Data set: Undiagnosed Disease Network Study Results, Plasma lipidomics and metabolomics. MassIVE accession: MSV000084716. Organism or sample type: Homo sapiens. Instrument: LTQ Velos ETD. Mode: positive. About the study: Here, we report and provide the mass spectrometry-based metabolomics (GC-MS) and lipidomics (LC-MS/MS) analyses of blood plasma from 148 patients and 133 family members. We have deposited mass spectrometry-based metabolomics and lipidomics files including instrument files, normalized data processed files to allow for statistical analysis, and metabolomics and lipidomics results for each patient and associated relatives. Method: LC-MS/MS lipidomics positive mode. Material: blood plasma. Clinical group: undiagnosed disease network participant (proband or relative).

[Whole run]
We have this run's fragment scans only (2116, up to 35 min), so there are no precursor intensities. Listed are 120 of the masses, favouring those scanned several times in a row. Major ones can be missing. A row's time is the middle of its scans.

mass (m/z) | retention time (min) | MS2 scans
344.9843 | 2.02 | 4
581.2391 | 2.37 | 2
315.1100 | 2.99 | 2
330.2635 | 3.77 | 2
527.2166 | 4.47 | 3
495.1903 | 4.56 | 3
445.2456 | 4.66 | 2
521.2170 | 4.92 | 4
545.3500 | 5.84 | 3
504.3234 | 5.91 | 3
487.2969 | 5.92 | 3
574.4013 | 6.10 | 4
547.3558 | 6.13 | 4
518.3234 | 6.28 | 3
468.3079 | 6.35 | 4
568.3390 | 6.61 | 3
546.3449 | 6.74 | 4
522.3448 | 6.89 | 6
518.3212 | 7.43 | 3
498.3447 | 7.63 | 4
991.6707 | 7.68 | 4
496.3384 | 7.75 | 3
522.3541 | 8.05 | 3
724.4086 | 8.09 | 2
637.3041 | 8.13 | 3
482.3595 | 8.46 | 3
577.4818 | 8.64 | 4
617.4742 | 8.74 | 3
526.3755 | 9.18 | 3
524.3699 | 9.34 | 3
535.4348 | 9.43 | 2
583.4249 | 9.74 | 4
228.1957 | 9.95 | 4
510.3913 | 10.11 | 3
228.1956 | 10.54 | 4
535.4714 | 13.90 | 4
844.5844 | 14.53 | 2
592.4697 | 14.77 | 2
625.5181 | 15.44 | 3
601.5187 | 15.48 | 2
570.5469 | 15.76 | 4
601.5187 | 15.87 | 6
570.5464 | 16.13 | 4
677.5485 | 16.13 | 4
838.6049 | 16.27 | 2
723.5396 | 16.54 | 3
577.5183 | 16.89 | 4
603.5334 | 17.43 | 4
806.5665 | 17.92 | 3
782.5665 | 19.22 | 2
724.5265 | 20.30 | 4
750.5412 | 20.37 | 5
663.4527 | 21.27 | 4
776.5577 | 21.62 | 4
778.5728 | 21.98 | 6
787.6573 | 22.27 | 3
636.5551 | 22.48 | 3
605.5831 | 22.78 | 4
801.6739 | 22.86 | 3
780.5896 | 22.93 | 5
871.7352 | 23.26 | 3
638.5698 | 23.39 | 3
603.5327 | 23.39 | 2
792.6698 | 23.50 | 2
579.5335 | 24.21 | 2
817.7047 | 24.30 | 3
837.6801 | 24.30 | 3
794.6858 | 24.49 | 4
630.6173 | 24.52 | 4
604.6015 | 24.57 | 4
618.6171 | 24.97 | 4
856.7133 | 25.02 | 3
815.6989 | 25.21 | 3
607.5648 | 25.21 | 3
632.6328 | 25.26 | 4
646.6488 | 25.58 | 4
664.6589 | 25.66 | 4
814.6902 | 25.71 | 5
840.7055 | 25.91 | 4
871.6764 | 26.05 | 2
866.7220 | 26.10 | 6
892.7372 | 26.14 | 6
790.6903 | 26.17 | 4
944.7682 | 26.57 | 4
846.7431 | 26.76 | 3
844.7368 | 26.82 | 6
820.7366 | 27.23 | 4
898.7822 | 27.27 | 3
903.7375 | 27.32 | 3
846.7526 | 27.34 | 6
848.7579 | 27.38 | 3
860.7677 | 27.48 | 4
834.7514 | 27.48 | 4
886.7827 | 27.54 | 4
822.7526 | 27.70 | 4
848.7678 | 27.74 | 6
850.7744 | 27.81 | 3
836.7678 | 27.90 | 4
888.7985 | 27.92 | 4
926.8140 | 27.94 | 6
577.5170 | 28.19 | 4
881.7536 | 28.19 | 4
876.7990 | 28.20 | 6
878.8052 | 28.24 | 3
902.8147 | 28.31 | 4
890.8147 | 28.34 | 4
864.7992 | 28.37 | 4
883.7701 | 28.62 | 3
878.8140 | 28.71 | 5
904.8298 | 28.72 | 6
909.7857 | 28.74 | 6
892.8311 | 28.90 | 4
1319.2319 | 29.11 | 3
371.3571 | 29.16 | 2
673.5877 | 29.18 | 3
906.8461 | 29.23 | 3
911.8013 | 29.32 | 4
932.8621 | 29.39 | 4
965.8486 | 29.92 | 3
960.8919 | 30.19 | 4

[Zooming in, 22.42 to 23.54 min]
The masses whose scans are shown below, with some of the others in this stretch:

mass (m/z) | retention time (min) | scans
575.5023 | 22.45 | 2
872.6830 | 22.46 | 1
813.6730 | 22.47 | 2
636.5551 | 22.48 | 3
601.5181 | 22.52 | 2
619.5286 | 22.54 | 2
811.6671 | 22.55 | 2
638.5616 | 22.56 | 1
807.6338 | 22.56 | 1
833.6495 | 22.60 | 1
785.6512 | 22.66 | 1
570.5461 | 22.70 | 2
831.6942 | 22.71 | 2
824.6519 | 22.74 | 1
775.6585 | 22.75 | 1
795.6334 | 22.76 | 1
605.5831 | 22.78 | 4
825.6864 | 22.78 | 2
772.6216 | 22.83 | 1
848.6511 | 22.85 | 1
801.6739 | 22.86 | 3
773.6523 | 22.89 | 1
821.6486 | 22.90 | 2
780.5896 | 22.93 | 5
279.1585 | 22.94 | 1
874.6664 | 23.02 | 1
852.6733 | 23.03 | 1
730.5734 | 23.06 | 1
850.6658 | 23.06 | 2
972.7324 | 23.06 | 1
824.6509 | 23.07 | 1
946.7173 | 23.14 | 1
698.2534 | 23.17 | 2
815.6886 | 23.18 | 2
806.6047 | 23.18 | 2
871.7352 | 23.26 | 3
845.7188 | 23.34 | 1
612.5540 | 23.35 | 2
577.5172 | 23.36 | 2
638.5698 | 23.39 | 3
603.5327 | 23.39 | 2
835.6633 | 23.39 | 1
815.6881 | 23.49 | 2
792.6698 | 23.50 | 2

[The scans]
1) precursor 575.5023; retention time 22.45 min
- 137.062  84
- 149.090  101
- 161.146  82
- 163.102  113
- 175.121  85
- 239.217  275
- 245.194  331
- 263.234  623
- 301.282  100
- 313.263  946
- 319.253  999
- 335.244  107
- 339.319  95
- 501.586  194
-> Composition C37H67O4+; not identified further. A better scan would help confirm this. Much of the strong signal is not assigned to this ion.

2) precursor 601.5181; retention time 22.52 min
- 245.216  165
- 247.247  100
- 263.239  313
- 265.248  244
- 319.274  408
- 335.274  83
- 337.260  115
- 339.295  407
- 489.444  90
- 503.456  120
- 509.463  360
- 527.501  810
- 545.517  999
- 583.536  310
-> Tentative composition C39H69O4+. Much of the strong signal is not assigned to this ion.

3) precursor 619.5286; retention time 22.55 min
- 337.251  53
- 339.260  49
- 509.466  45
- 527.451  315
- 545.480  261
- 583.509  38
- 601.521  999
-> Ion C39H71O5+, likely [M+H]+ of C39H70O5; structure open. A better scan would help confirm this.
Assigned peaks: 601.521: C39H69O4+ (H2O lost)

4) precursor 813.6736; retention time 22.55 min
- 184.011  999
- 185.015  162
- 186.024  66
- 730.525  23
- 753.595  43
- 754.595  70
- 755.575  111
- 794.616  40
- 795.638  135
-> Tentative composition C47H92N2O6P+. The selected precursor is its M+2 isotope peak.

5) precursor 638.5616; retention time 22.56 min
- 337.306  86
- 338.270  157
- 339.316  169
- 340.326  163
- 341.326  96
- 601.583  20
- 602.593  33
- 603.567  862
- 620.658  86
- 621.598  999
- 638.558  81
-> Tentative composition C39H74NO5+. The selected precursor is its M+2 isotope peak.

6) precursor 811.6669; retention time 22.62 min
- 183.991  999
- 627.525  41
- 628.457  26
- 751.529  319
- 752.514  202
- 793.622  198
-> A weak lead: SM 42:3;O2, C47H91N2O6P, [M+H]+. A better scan would help confirm this.
Assigned peaks: 183.991: C7H5O4P+•

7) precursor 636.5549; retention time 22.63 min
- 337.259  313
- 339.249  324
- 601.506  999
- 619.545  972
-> Comes out with scan 3, and the two masses fit one molecule, C39H70O5, as [M+H]+ there and [M+NH4]+ here. The ion is then C39H74NO5+.

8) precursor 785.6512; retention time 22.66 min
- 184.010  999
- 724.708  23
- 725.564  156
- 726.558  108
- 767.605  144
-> Composition C45H90N2O6P+; not identified further. A better scan would help confirm this.

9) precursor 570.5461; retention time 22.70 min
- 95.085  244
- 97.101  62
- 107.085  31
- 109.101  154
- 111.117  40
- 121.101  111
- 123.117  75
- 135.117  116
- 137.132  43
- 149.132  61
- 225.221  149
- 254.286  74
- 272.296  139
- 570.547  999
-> Tentative composition C35H72NO4+. A better scan would help confirm this.
Assigned peaks: 95.085: C7H11+; 97.101: C7H13+; 107.085: C8H11+; 109.101: C8H13+; 111.117: C8H15+; 121.101: C9H13+; 123.117: C9H15+; 135.117: C10H15+; 137.132: C10H17+; 149.132: C11H17+; 225.221: C15H29O+; 570.547: C35H72NO4+ precursor

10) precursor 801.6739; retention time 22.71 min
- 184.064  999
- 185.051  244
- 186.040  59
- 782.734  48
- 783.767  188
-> A weak lead: SM 41:2;O2, C46H91N2O6P, [M+H]+. The selected precursor is its M+2 isotope peak.

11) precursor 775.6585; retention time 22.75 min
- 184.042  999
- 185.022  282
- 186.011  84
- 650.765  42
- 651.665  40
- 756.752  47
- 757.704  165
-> Tentative composition C44H90N2O6P+. The selected precursor is its M+2 isotope peak.

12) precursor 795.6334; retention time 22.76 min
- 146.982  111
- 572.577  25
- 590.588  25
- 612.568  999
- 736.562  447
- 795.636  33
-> Ion C44H89N2NaO6P+, likely [M+Na]+ of C44H89N2O6P; structure open. Class: Sphingolipids.
Assigned peaks: 146.982: C2H5NaO4P+; 736.562: C41H80NNaO6P+ (C3H9N lost); 795.636: C44H89N2NaO6P+ precursor

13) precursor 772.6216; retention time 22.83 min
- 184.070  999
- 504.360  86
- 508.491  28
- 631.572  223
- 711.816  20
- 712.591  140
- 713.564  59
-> Tentative composition C44H87NO7P+.

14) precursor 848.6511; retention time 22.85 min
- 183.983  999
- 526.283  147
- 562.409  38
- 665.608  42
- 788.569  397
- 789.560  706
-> Composition C50H91NO7P+; not identified further. A better scan would help confirm this.

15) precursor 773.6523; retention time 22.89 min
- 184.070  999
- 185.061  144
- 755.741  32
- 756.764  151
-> Composition C44H90N2O6P+; not identified further.

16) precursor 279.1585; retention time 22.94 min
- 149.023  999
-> Ion C16H23O4+, likely [M+H]+ of C16H22O4; structure open. Class: Benzene and substituted derivatives.
Possible structures for C16H22O4 [M+H]+ (probability): Dibutyl phthalate, CCCCOC(=O)c1ccccc1C(=O)OCCCC 27%; Diisobutyl phthalate, CC(C)COC(=O)c1ccccc1C(=O)OCC(C)C 6%; Octyl hydrogen phthalate, CCCCCCCCOC(=O)c1ccccc1C(=O)O 5%; none of these 62%
Assigned peaks: 149.023: C8H5O3+ (C8H18O lost)

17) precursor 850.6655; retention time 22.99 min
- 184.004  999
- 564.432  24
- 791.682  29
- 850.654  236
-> Tentative composition C50H93NO7P+. A better scan would help confirm this.

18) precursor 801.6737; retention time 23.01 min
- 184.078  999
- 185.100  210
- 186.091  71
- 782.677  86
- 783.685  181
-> Tentative composition C46H92N2O6P+. The selected precursor is its M+2 isotope peak.

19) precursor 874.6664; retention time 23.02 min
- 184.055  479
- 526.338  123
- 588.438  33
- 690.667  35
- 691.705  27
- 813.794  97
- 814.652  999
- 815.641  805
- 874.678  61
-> Tentative composition C52H93NO7P+. A better scan would help confirm this. Much of the strong signal is not assigned to this ion.

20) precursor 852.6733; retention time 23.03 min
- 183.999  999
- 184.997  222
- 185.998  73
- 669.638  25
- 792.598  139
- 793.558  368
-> Tentative composition C50H93NO7P+. The selected precursor is its M+2 isotope peak.

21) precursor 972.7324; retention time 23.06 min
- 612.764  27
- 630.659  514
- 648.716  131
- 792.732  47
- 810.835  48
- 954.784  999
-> Tentative composition C54H102NO13+. A better scan would help confirm this. Much of the strong signal is not assigned to this ion.

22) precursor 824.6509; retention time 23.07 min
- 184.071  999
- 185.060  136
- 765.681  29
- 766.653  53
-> Tentative composition C48H91NO7P+.

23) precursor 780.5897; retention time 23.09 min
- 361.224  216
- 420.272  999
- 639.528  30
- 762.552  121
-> Tentative composition C45H83NO7P+. A better scan would help confirm this.

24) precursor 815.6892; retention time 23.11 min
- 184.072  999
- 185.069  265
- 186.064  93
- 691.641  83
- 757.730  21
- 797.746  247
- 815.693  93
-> Tentative composition C47H94N2O6P+. The selected precursor is its M+2 isotope peak.

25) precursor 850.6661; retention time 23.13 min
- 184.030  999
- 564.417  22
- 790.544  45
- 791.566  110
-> Tentative composition C50H93NO7P+. A better scan would help confirm this.

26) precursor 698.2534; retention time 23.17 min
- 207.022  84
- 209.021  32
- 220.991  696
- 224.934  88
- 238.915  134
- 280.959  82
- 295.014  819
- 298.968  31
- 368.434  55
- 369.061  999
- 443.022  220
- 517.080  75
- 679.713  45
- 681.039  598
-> Likely siloxane background ion. A better scan would help confirm this.

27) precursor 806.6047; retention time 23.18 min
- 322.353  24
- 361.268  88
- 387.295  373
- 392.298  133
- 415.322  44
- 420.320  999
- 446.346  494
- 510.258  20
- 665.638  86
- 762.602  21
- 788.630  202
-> Composition C47H85NO7P+; not identified further. A better scan would help confirm this.

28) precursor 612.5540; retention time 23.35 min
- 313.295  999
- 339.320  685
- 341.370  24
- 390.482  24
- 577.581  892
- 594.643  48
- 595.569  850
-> Composition C37H74NO5+; not identified further. A better scan would help confirm this. Much of the strong signal is not assigned to this ion.

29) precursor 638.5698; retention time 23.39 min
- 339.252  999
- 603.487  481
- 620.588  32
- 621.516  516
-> Tentative composition C39H76NO5+.
Assigned peaks: 339.252: C20H35O4+

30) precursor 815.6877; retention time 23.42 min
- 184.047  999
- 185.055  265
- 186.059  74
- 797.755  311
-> Tentative composition C47H94N2O6P+. The selected precursor is its M+2 isotope peak.

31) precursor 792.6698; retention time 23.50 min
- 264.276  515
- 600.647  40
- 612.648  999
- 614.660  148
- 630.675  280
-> Composition C48H90NO7+; not identified further. A better scan would help confirm this.

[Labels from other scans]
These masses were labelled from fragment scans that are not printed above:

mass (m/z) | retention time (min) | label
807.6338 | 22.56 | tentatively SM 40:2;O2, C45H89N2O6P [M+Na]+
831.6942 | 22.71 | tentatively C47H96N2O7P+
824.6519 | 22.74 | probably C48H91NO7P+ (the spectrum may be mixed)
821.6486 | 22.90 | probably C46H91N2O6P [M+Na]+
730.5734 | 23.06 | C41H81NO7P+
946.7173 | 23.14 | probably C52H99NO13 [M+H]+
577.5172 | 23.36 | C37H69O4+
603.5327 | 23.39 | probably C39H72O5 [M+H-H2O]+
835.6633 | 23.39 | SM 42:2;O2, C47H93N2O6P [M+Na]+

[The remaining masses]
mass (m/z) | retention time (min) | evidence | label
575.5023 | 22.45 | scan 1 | probably C37H67O4+ (the spectrum may be mixed)
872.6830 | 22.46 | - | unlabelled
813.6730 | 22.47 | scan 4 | perhaps an isotope peak of C47H92N2O6P+
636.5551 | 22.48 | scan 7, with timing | probably [M+NH4]+ of the molecule that gives 619.5286 (C39H70O5)
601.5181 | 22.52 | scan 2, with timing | probably [M+H-H2O]+ of the molecule that gives 619.5286 (C39H70O5)
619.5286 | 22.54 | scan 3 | probably C39H70O5 [M+H]+
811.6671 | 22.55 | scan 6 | tentatively SM 42:3;O2, C47H91N2O6P [M+H]+
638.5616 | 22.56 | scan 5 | perhaps an isotope peak of C39H74NO5+
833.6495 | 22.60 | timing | probably [M+Na]+ of the molecule that gives 811.6671 (tentatively SM 42:3;O2)
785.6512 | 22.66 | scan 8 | probably C45H90N2O6P+
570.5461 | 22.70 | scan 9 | tentatively C35H72NO4+
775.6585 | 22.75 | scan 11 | perhaps an isotope peak of C44H90N2O6P+
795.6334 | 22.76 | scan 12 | probably C44H89N2O6P [M+Na]+
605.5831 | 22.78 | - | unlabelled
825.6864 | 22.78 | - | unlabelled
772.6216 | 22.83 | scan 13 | tentatively C44H87NO7P+
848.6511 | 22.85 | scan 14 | probably C50H91NO7P+
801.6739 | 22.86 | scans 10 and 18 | perhaps an isotope peak of C46H92N2O6P+
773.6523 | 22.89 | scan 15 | probably C44H90N2O6P+
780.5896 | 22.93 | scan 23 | tentatively C45H83NO7P+
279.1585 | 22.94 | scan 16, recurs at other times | probably C16H22O4 [M+H]+ (perhaps background, or a peak's tail)
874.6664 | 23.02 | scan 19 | tentatively C52H93NO7P+ (the spectrum may be mixed)
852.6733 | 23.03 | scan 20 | perhaps an isotope peak of C50H93NO7P+
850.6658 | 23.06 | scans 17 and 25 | tentatively C50H93NO7P+
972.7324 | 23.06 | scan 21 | tentatively C54H102NO13+ (the spectrum may be mixed)
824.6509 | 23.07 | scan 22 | tentatively C48H91NO7P+
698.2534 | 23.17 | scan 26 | probably a siloxane background ion
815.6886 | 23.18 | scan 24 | perhaps an isotope peak of C47H94N2O6P+
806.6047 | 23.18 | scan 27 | probably C47H85NO7P+
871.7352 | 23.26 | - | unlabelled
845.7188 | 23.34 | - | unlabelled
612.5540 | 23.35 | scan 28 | probably C37H74NO5+ (the spectrum may be mixed)
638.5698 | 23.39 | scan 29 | tentatively C39H76NO5+
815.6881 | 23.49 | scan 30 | perhaps an isotope peak of C47H94N2O6P+
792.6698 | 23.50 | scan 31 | probably C48H90NO7+

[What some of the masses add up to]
- At 22.54 min, 3 masses probably come from one molecule, C39H70O5: 619.5286 [M+H]+, 636.5551 [M+NH4]+ and 601.5181 [M+H-H2O]+.
- At 22.55 min, 2 masses probably come from one molecule, tentatively SM 42:3;O2 (C47H91N2O6P): 811.6671 [M+H]+ and 833.6495 [M+Na]+.